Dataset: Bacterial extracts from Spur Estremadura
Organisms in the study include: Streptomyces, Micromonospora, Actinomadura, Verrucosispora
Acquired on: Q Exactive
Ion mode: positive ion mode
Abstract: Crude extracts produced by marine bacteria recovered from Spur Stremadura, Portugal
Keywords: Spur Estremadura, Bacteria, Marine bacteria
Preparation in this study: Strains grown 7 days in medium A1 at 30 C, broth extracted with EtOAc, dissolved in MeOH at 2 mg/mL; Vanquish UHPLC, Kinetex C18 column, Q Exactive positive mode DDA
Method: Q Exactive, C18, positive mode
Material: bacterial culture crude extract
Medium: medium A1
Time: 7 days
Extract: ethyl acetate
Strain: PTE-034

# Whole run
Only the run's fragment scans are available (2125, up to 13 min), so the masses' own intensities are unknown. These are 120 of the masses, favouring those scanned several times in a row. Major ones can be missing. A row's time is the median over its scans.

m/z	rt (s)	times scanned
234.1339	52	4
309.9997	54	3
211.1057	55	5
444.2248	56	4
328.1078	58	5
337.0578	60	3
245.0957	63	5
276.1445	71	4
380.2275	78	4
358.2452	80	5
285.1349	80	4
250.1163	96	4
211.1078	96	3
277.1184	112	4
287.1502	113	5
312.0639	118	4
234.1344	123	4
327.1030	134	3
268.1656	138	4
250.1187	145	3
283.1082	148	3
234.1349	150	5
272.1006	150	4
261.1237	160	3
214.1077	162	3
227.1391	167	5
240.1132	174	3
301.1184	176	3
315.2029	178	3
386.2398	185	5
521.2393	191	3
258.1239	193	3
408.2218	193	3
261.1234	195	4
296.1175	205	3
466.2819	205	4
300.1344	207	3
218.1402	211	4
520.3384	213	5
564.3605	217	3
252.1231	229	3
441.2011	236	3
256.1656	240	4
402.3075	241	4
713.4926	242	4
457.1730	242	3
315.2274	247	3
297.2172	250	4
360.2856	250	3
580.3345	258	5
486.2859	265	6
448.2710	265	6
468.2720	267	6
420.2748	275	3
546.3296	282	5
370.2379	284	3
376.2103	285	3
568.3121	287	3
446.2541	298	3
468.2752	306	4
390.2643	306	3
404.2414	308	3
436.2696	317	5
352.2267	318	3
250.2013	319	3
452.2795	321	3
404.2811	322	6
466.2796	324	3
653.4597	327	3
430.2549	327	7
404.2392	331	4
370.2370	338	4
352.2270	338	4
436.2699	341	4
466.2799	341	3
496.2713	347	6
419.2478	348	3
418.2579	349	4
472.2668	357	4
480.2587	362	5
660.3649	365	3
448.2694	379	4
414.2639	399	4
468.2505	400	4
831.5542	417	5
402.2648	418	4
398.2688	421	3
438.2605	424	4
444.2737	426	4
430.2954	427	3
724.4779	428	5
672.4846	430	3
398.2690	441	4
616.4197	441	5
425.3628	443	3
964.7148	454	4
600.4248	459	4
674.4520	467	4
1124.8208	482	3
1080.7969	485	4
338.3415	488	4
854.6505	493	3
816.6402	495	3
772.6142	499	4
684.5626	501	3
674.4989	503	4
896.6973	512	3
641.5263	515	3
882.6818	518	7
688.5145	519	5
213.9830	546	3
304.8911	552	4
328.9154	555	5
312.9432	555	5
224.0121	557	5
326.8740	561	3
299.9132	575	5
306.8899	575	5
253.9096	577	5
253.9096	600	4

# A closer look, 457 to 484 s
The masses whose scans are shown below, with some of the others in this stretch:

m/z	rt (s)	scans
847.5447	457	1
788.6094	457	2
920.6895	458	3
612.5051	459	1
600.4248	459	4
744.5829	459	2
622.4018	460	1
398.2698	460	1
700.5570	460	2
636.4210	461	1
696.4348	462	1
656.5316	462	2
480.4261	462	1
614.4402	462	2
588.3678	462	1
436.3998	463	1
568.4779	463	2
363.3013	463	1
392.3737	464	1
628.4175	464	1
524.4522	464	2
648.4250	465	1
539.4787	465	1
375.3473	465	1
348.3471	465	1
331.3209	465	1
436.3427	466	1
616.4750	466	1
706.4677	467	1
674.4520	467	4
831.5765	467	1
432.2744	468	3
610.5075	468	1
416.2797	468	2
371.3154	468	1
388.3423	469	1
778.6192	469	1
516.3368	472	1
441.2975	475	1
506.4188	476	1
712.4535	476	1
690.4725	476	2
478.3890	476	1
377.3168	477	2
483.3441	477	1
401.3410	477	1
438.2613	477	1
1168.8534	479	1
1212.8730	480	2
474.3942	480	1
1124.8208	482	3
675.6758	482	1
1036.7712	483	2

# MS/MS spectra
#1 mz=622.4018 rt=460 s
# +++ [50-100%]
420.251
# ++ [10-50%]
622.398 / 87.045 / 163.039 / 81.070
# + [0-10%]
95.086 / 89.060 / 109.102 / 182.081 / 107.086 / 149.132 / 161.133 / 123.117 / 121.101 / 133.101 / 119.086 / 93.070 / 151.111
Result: Fragments with one fitting formula: 161.133 C12H17+, 149.132 C11H17+, 109.102 C8H13+, 107.086 C8H11+, 95.086 C7H11+, 89.060 C4H9O2+, 87.045 C4H7O2+, 81.070 C6H9+.

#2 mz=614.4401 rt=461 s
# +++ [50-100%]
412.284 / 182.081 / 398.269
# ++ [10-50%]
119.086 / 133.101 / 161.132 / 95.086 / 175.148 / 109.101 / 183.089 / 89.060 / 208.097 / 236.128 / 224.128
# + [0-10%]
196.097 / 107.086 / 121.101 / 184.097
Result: Tentative formulas, best first: C37H60NO6+ 0.32. Fragments with one fitting formula: 161.132 C12H17+, 133.101 C10H13+, 121.101 C9H13+, 119.086 C9H11+, 109.101 C8H13+, 107.086 C8H11+, 95.086 C7H11+, 89.060 C4H9O2+.

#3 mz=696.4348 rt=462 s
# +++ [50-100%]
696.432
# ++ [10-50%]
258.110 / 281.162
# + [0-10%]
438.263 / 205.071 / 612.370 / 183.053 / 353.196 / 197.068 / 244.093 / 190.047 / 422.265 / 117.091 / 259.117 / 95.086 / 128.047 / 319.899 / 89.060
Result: Fragments with one fitting formula: 95.086 C7H11+, 89.060 C4H9O2+.

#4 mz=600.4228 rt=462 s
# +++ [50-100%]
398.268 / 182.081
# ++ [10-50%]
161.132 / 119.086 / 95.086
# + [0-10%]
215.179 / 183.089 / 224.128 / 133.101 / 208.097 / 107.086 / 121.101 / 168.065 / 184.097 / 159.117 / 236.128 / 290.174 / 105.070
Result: Tentative formulas, best first: C29H63NO9P+ 0.09. Fragments with one fitting formula: 161.132 C12H17+, 133.101 C10H13+, 121.101 C9H13+, 119.086 C9H11+, 107.086 C8H11+, 95.086 C7H11+.

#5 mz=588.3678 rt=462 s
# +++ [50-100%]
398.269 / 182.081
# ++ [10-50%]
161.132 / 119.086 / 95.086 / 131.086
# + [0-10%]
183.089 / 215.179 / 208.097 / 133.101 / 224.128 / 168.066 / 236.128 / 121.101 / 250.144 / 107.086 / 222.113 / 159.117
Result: Tentative formulas, best first: C30H55NO8P+ 0.16. Fragments with one fitting formula: 161.132 C12H17+, 159.117 C12H15+, 133.101 C10H13+, 131.086 C10H11+, 121.101 C9H13+, 119.086 C9H11+, 107.086 C8H11+, 95.086 C7H11+.

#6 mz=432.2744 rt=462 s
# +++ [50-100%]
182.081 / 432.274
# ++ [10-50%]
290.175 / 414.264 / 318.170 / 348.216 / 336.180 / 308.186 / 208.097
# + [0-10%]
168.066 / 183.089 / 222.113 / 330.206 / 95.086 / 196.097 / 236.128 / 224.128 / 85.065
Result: Composition C25H38NO5+; not identified further. Confidence 1.00.
Annotated peaks:
- 85.065: C5H9O+
- 95.086: C7H11+
- 168.066: C8H10NO3+
- 182.081: C9H12NO3+
- 196.097: C10H14NO3+
- 208.097: C11H14NO3+
- 222.113: C12H16NO3+
- 224.128: C12H18NO3+
- 236.128: C13H18NO3+
- 290.175: C17H24NO3+
- 308.186: C17H26NO4+
- 318.170: C18H24NO4+
- 330.206: C20H28NO3+
- 336.180: C18H26NO5+ (loss of C7H12)
- 348.216: C20H30NO4+ (loss of C5H8O)
- 414.264: C25H36NO4+ (loss of H2O)
- 432.274: precursor

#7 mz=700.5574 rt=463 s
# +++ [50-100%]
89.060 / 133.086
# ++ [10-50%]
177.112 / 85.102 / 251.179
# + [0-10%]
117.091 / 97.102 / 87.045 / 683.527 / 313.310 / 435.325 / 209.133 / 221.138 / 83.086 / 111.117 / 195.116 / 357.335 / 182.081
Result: C36H78NO11+; most likely C36H74O11 as [M+NH4]+. No structure assigned. Confidence 0.95. Class: Organooxygen compounds.
Annotated peaks:
- 85.102: C6H13+
- 87.045: C4H7O2+
- 89.060: C4H9O2+
- 97.102: C7H13+
- 117.091: C6H13O2+
- 133.086: C6H13O3+
- 177.112: C8H17O4+
- 209.133: C16H17+
- 221.138: C10H21O5+
- 251.179: C19H23+
- 313.310: C20H41O2+
- 683.527: C36H75O11+ (loss of NH3)
Ranked candidates for C36H74O11 [M+NH4]+:
- 0.50 CCCCCCCCCCCCCCCCOCCOCCOCCOCCOCCOCCOCCOCCOCCOCCO
- 0.50 other

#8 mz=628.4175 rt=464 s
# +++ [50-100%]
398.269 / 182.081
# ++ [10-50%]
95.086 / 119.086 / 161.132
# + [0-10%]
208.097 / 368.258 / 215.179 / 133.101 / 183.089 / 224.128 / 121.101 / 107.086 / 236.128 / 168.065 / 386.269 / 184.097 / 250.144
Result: Tentative formulas, best first: C37H58NO7+ 0.11. Fragments with one fitting formula: 161.132 C12H17+, 133.101 C10H13+, 121.101 C9H13+, 119.086 C9H11+, 107.086 C8H11+, 95.086 C7H11+.

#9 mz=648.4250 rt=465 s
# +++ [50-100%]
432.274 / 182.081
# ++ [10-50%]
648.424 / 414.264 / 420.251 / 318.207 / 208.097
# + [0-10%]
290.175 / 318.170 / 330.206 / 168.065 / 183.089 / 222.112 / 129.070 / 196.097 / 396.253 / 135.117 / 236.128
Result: Tentative formulas, best first: C33H63NO9P+ 0.30; C40H58NO6+ 0.09. Fragments with one fitting formula: 135.117 C10H15+, 129.070 C10H9+.

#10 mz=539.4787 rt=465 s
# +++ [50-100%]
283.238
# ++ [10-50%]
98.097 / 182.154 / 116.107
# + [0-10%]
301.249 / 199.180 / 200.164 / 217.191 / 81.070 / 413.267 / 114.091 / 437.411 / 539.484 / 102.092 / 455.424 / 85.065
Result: Ion formula probably C32H63N2O4+. Confidence 0.84.
Annotated peaks:
- 98.097: C6H12N+
- 116.107: C6H14NO+
- 182.154: C11H20NO+
- 199.180: C11H23N2O+
- 200.164: C11H22NO2+
- 217.191: C11H25N2O2+
- 283.238: C16H31N2O2+
- 301.249: C16H33N2O3+
- 539.484: precursor
Ranked candidates for C32H62N2O4 [M+H]+:
- 0.14 CCCCCCCCCCCCOC(=O)NC1CCCCC1NC(=O)OCCCCCCCCCCCC
- 0.86 other

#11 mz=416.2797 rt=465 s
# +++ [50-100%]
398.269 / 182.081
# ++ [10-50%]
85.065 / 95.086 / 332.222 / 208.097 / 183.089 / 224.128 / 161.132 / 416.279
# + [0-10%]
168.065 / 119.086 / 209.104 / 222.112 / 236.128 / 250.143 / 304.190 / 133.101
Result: Tentative: Piericidin-A1-CD (C25H37NO4, [M+H]+), CC=C(C)C(O)C(C)C=C(C)C=CCC(C)=CCc1[nH]c(OC)c(OC)c(=O)c1C, or a close isomer. Compound class: Prenol lipids.
Annotated peaks:
- 119.086: C9H11+
- 133.101: C10H13+
- 161.132: C12H17+
- 168.065: C8H10NO3+
- 182.081: C9H12NO3+
- 208.097: C11H14NO3+
- 222.112: C12H16NO3+
- 224.128: C12H18NO3+
- 236.128: C13H18NO3+
- 250.143: C14H20NO3+
- 304.190: C18H26NO3+
- 332.222: C20H30NO3+ (loss of C5H8O)
- 398.269: C25H36NO3+ (loss of H2O)
- 416.279: precursor

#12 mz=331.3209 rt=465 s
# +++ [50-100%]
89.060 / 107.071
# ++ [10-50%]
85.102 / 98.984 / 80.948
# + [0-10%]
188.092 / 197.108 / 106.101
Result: C20H43O3+; most likely C20H42O3 as [M+H]+. No structure assigned. Confidence 0.98.
Annotated peaks:
- 85.102: C6H13+
- 107.071: C4H11O3+
Ranked candidates for C20H42O3 [M+H]+:
- 0.46 2-(2-hexadecoxyethoxy)ethanol, CCCCCCCCCCCCCCCCOCCOCCO
- 0.06 1-O-hexadecyl-2-O-methyl-glycerol, CCCCCCCCCCCCCCCCOCC(CO)OC
- 0.48 other

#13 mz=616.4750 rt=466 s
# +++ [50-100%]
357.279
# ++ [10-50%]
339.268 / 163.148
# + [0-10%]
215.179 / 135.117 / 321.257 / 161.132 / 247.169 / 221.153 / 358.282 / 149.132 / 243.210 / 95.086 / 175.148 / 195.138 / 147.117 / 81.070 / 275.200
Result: Tentative formulas, best first: C41H62NO3+ 0.22. Fragments with one fitting formula: 163.148 C12H19+, 161.132 C12H17+, 135.117 C10H15+.

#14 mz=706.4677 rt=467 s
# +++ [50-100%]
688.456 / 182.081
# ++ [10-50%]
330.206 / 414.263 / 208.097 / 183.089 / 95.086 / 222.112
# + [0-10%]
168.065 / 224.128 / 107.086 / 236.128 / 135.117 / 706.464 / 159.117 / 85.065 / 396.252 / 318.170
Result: Ion formula probably C43H64NO7+. Confidence 0.58.
Annotated peaks:
- 85.065: C5H9O+
- 95.086: C7H11+
- 107.086: C8H11+
- 135.117: C10H15+
- 159.117: C12H15+
- 168.065: C8H10NO3+
- 182.081: C9H12NO3+
- 183.089: C9H13NO3+•
- 208.097: C11H14NO3+
- 222.112: C12H16NO3+
- 224.128: C12H18NO3+
- 236.128: C13H18NO3+
- 318.170: C18H24NO4+
- 330.206: C20H28NO3+
- 396.252: C25H34NO3+
- 414.263: C25H36NO4+
- 688.456: C43H62NO6+ (loss of H2O)
- 706.464: precursor
Ranked candidates for C43H63NO7 [M+H]+:
- 0.28 Spirolide C, C=C1CCCC2=NCC(C)C(C)CC23CCC(C2C=C(C)C(=O)O2)=C(C)C3C=C(C)C(O)CC2OC3(CCC4(OC(CCC4(C)O)C1)O3)CC2C
- 0.72 other

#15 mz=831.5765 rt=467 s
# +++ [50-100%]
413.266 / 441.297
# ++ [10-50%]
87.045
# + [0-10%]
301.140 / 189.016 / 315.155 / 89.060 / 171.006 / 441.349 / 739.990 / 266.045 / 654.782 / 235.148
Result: C50H80NaO8+; most likely C25H40O4 as [2M+Na]+. No structure assigned. Another ion of the same compound would help confirm this. Confidence 0.77.
Annotated peaks:
- 87.045: C4H7O2+
- 301.140: C16H22NaO4+
- 413.266: C24H38NaO4+
- 441.297: C26H42NaO4+

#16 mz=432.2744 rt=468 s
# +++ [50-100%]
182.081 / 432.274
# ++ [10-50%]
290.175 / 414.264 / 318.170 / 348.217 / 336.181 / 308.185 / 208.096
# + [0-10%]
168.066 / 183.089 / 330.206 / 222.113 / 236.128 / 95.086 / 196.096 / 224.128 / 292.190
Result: Composition C25H38NO5+; not identified further. Confidence 1.00.
Annotated peaks:
- 95.086: C7H11+
- 168.066: C8H10NO3+
- 182.081: C9H12NO3+
- 196.096: C10H14NO3+
- 208.096: C11H14NO3+
- 222.113: C12H16NO3+
- 224.128: C12H18NO3+
- 236.128: C13H18NO3+
- 290.175: C17H24NO3+
- 292.190: C17H26NO3+
- 308.185: C17H26NO4+
- 318.170: C18H24NO4+
- 330.206: C20H28NO3+
- 336.181: C18H26NO5+ (loss of C7H12)
- 348.217: C20H30NO4+ (loss of C5H8O)
- 414.264: C25H36NO4+ (loss of H2O)
- 432.274: precursor

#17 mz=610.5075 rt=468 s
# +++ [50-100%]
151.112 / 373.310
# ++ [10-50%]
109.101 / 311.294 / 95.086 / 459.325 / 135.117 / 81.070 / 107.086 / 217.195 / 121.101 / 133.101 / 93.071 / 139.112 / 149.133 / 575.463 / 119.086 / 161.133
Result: Fragments with one fitting formula: 161.133 C12H17+, 149.133 C11H17+, 135.117 C10H15+, 133.101 C10H13+, 121.101 C9H13+, 119.086 C9H11+, 109.101 C8H13+, 107.086 C8H11+, 95.086 C7H11+, 93.071 C7H9+, 81.070 C6H9+.

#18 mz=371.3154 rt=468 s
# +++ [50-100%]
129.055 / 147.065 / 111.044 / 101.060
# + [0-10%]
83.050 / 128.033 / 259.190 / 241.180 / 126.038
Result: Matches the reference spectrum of Di(2-ethylhexyl) adipate. Formula C22H42O4, ion [M+H]+, structure C(=O)(CCCCC(=O)OCC(CC)CCCC)OCC(CC)CCCC.
Annotated peaks:
- 83.050: C5H7O+
- 101.060: C5H9O2+
- 111.044: C6H7O2+
- 129.055: C6H9O3+
- 147.065: C6H11O4+
- 241.180: C14H25O3+ from *C(=O)CCCCC(=O)OCC(CC)CCCC
- 259.190: C14H27O4+ from *OC(=O)CCCCC(=O)OCC(CC)CCCC

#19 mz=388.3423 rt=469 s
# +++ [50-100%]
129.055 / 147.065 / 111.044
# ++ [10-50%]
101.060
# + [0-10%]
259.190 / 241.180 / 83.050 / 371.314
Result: Comes out with scan 18, and the two masses fit one molecule, C22H42O4, as [M+H]+ there and [M+NH4]+ here. That would make the ion C22H46NO4+.
Annotated peaks:
- 83.050: C5H7O+
- 101.060: C5H9O2+
- 111.044: C6H7O2+
- 129.055: C6H9O3+
- 147.065: C6H11O4+
- 259.190: C14H27O4+

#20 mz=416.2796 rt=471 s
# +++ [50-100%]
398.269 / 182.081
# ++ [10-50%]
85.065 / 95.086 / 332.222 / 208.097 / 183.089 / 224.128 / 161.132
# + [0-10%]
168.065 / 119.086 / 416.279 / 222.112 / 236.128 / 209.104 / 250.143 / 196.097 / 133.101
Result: [M+H]+ of C25H37NO4. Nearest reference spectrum Piericidin-A1-CD, CC=C(C)C(O)C(C)C=C(C)C=CCC(C)=CCc1[nH]c(OC)c(OC)c(=O)c1C; the fit is partial, so an isomer is as likely.
Annotated peaks:
- 119.086: C9H11+
- 133.101: C10H13+
- 161.132: C12H17+
- 168.065: C8H10NO3+
- 182.081: C9H12NO3+
- 196.097: C10H14NO3+
- 208.097: C11H14NO3+
- 222.112: C12H16NO3+
- 224.128: C12H18NO3+
- 236.128: C13H18NO3+
- 250.143: C14H20NO3+
- 332.222: C20H30NO3+ (loss of C5H8O)
- 398.269: C25H36NO3+ (loss of H2O)
- 416.279: precursor

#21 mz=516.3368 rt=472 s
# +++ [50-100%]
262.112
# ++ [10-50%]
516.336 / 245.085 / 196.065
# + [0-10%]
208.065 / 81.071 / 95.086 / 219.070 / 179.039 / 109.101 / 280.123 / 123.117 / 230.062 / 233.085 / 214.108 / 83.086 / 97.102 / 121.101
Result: Tentative formulas, best first: C27H50NO6S+ 0.54. Under C27H50NO6S+: peaks explained: 262.112 C11H20NO4S+, 245.085 C11H17O4S+, 219.070 C9H15O4S+, 208.065 C7H14NO4S+, 196.065 C6H14NO4S+, 109.101 C8H13+, 95.086 C7H11+, 81.071 C6H9+.

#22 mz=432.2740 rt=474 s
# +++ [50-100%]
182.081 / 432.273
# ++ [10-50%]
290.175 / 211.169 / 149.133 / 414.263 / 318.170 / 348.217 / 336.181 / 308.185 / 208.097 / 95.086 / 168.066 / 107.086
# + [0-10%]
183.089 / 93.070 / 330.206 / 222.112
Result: C25H38NO5+; most likely C25H37NO5 as [M+H]+. No structure assigned. Confidence 0.91.
Annotated peaks:
- 93.070: C7H9+
- 95.086: C7H11+
- 107.086: C8H11+
- 149.133: C11H17+
- 168.066: C8H10NO3+
- 182.081: C9H12NO3+
- 208.097: C11H14NO3+
- 211.169: C13H23O2+
- 222.112: C12H16NO3+
- 290.175: C17H24NO3+
- 308.185: C17H26NO4+
- 318.170: C18H24NO4+
- 330.206: C20H28NO3+
- 336.181: C18H26NO5+ (loss of C7H12)
- 348.217: C20H30NO4+ (loss of C5H8O)
- 414.263: C25H36NO4+ (loss of H2O)
- 432.273: precursor

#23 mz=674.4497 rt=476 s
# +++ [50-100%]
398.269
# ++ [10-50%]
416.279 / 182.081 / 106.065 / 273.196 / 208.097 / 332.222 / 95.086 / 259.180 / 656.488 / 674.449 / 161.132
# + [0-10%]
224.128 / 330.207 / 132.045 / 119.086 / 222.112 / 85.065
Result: Fragments with one fitting formula: 161.132 C12H17+, 119.086 C9H11+, 106.065 C7H8N+, 95.086 C7H11+, 85.065 C5H9O+.

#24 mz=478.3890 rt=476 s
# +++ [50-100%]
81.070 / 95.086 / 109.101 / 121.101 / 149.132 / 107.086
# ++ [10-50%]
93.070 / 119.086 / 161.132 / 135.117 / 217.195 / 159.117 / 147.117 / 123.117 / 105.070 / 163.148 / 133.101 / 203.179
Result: C29H52NO4+; most likely C29H48O4 as [M+NH4]+. No structure assigned. Confidence 0.98.
Annotated peaks:
- 81.070: C6H9+
- 93.070: C7H9+
- 95.086: C7H11+
- 105.070: C8H9+
- 107.086: C8H11+
- 109.101: C8H13+
- 119.086: C9H11+
- 121.101: C9H13+
- 123.117: C9H15+
- 133.101: C10H13+
- 135.117: C10H15+
- 147.117: C11H15+
- 149.132: C11H17+
- 159.117: C12H15+
- 161.132: C12H17+
- 163.148: C12H19+
- 203.179: C15H23+
- 217.195: C16H25+

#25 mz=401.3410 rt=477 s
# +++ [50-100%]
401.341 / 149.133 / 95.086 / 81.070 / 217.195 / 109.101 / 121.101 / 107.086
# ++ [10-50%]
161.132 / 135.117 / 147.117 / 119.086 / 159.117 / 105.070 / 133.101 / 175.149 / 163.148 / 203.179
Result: Composition C27H45O2+; not identified further. Confidence 1.00. Class: Steroids and steroid derivatives.
Annotated peaks:
- 81.070: C6H9+
- 95.086: C7H11+
- 105.070: C8H9+
- 107.086: C8H11+
- 109.101: C8H13+
- 119.086: C9H11+
- 121.101: C9H13+
- 133.101: C10H13+
- 135.117: C10H15+
- 147.117: C11H15+
- 149.133: C11H17+
- 159.117: C12H15+
- 161.132: C12H17+
- 163.148: C12H19+
- 175.149: C13H19+
- 203.179: C15H23+
- 217.195: C16H25+
- 401.341: precursor
Ranked candidates for C27H46O3 [M+H-H2O]+:
- 0.26 3beta-Hydroxy-5beta-cholestan-26-oic acid, CC(CCCC(C)C1CCC2C3CCC4CC(O)CCC4(C)C3CCC12C)C(=O)O
- 0.04 CC(CCCC(C)C1CCC2C3CCC4CCCC(O)C4(C)C3CCC12C)C(=O)O
- 0.03 CCC1CC2C3CCC(C(C)CC(C)C(=O)O)C3(C)CCC2C2(C)CCC(O)CC12
- 0.67 other

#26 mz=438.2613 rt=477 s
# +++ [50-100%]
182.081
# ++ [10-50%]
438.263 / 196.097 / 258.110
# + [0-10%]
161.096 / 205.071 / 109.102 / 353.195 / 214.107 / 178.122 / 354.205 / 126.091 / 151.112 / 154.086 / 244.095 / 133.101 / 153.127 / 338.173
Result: Tentatively Piericidin-A1-CD, CC=C(C)C(O)C(C)C=C(C)C=CCC(C)=CCc1[nH]c(OC)c(OC)c(=O)c1C or a related isomer (C25H37NO4, [M+Na]+). Confidence 0.63.
Annotated peaks:
- 109.102: C8H13+
- 161.096: C11H13O+
- 178.122: C11H16NO+
- 182.081: C9H12NO3+
- 196.097: C10H14NO3+
- 214.107: C10H16NO4+
- 258.110: C13H17NNaO3+
- 438.263: precursor
Ranked candidates for C25H37NO4 [M+Na]+:
- 0.43 Piericidin-A1-CD, CC=C(C)C(O)C(C)C=C(C)C=CCC(C)=CCc1[nH]c(OC)c(OC)c(=O)c1C
- 0.57 other

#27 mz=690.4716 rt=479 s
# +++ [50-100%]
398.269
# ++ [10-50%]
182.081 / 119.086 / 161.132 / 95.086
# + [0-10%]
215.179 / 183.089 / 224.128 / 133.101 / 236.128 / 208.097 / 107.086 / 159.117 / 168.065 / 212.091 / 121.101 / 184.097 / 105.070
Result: Tentative formulas, best first: C36H69NO9P+ 0.43. Fragments with one fitting formula: 161.132 C12H17+, 159.117 C12H15+, 133.101 C10H13+, 119.086 C9H11+, 107.086 C8H11+, 95.086 C7H11+.

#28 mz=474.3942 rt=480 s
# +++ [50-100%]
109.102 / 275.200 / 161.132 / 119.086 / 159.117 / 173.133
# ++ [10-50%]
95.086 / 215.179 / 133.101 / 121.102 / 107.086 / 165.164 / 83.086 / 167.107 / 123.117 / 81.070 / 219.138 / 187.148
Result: Composition C30H52NO3+; not identified further. Confidence 0.96.
Annotated peaks:
- 81.070: C6H9+
- 83.086: C6H11+
- 95.086: C7H11+
- 107.086: C8H11+
- 109.102: C8H13+
- 119.086: C9H11+
- 121.102: C9H13+
- 123.117: C9H15+
- 133.101: C10H13+
- 159.117: C12H15+
- 161.132: C12H17+
- 165.164: C12H21+
- 167.107: C10H15O2+
- 173.133: C13H17+
- 187.148: C14H19+
- 215.179: C16H23+
- 219.138: C14H19O2+
- 275.200: C18H27O2+

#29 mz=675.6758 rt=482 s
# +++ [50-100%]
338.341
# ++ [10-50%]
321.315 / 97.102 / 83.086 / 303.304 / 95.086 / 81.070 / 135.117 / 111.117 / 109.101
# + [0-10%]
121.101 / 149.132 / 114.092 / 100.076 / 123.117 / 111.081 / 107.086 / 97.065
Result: Composition C44H87N2O2+; not identified further. Confidence 0.99. Class: Fatty Acyls.
Annotated peaks:
- 81.070: C6H9+
- 83.086: C6H11+
- 95.086: C7H11+
- 97.065: C6H9O+
- 97.102: C7H13+
- 100.076: C5H10NO+
- 107.086: C8H11+
- 109.101: C8H13+
- 111.081: C7H11O+
- 111.117: C8H15+
- 114.092: C6H12NO+
- 121.101: C9H13+
- 123.117: C9H15+
- 135.117: C10H15+
- 149.132: C11H17+
- 303.304: C22H39+
- 321.315: C22H41O+
- 338.341: C22H44NO+

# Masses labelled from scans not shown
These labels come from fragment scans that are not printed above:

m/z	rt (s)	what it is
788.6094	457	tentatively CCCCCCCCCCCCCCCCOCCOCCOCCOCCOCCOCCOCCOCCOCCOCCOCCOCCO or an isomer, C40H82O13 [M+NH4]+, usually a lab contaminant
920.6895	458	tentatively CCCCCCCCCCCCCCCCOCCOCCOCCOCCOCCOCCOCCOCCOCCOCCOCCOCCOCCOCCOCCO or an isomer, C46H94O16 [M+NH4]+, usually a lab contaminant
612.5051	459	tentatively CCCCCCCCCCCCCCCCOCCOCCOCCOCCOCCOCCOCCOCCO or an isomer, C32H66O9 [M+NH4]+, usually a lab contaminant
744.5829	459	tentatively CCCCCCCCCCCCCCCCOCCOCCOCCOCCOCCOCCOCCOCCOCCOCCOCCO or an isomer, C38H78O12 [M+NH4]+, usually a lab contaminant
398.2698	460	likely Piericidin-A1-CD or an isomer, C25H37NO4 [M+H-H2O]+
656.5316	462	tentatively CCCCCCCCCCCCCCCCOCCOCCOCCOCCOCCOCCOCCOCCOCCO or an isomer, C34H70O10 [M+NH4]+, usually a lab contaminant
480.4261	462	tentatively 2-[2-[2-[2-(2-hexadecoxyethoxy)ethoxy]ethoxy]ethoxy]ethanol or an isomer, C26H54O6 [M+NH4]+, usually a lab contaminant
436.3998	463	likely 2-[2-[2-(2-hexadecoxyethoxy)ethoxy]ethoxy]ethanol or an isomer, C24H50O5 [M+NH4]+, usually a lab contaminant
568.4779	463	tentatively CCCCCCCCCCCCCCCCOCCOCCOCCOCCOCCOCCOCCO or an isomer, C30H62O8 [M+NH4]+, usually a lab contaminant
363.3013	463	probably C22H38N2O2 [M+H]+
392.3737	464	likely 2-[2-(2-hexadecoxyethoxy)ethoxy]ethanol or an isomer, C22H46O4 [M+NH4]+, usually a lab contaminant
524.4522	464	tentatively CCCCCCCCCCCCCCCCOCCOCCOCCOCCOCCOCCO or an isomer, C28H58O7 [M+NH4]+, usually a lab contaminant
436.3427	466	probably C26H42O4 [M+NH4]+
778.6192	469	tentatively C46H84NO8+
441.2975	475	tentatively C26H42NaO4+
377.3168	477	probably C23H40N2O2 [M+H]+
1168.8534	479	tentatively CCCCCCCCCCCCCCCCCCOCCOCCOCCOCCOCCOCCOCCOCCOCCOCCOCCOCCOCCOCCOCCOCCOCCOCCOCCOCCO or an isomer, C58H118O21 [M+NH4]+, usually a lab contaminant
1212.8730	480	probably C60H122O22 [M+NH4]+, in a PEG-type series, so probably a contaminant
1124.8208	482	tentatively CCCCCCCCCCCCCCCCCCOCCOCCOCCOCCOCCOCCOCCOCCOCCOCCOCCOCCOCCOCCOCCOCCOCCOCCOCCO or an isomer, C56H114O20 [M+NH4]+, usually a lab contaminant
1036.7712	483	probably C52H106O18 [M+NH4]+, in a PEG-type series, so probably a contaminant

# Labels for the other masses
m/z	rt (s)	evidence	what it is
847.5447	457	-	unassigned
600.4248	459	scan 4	unassigned
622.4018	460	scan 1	unassigned
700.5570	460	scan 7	probably C36H74O11 [M+NH4]+, in a PEG-type series, so probably a contaminant
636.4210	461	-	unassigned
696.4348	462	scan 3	unassigned
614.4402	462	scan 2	unassigned
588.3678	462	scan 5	unassigned
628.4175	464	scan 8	unassigned
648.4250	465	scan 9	unassigned
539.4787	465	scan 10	tentatively C32H63N2O4+
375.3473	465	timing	probably [M+H]+ of the molecule that gives 392.3737 (likely 2-[2-(2-hexadecoxyethoxy)ethoxy]ethanol or an isomer), usually a lab contaminant
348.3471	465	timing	probably [M+NH4]+ of the molecule that gives 331.3209 (C20H42O3)
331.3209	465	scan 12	probably C20H42O3 [M+H]+
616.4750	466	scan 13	unassigned
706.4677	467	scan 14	tentatively C43H64NO7+
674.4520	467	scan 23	unassigned
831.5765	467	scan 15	probably C25H40O4 [2M+Na]+
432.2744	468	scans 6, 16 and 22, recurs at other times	probably C25H37NO5 [M+H]+ (perhaps background, or a peak's tail)
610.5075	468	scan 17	unassigned
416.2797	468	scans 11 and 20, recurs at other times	tentatively Piericidin-A1-CD or an isomer, C25H37NO4 [M+H]+ (perhaps background, or a peak's tail)
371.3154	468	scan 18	putatively Di(2-ethylhexyl) adipate, C22H42O4 [M+H]+, usually a lab contaminant
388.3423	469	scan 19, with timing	probably [M+NH4]+ of the molecule that gives 371.3154 (putatively Di(2-ethylhexyl) adipate), usually a lab contaminant
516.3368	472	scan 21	unassigned
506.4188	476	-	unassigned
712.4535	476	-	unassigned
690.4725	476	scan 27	unassigned
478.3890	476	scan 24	probably C29H48O4 [M+NH4]+
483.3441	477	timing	probably [M+Na]+ of the molecule that gives 478.3890 (C29H48O4)
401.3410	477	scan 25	C27H45O2+
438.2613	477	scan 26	tentatively Piericidin-A1-CD or an isomer, C25H37NO4 [M+Na]+
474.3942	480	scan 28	C30H52NO3+
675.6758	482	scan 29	C44H87N2O2+

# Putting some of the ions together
- At 464 s, 2 masses probably come from one molecule, likely 2-[2-(2-hexadecoxyethoxy)ethoxy]ethanol or an isomer (C22H46O4), usually a lab contaminant: 392.3737 [M+NH4]+ and 375.3473 [M+H]+.
- At 465 s, 2 masses probably come from one molecule, C20H42O3: 331.3209 [M+H]+ and 348.3471 [M+NH4]+.
- At 468 s, 2 masses probably come from one molecule, putatively Di(2-ethylhexyl) adipate (C22H42O4), usually a lab contaminant: 371.3154 [M+H]+ and 388.3423 [M+NH4]+.
- At 476 s, 2 masses probably come from one molecule, C29H48O4: 478.3890 [M+NH4]+ and 483.3441 [M+Na]+.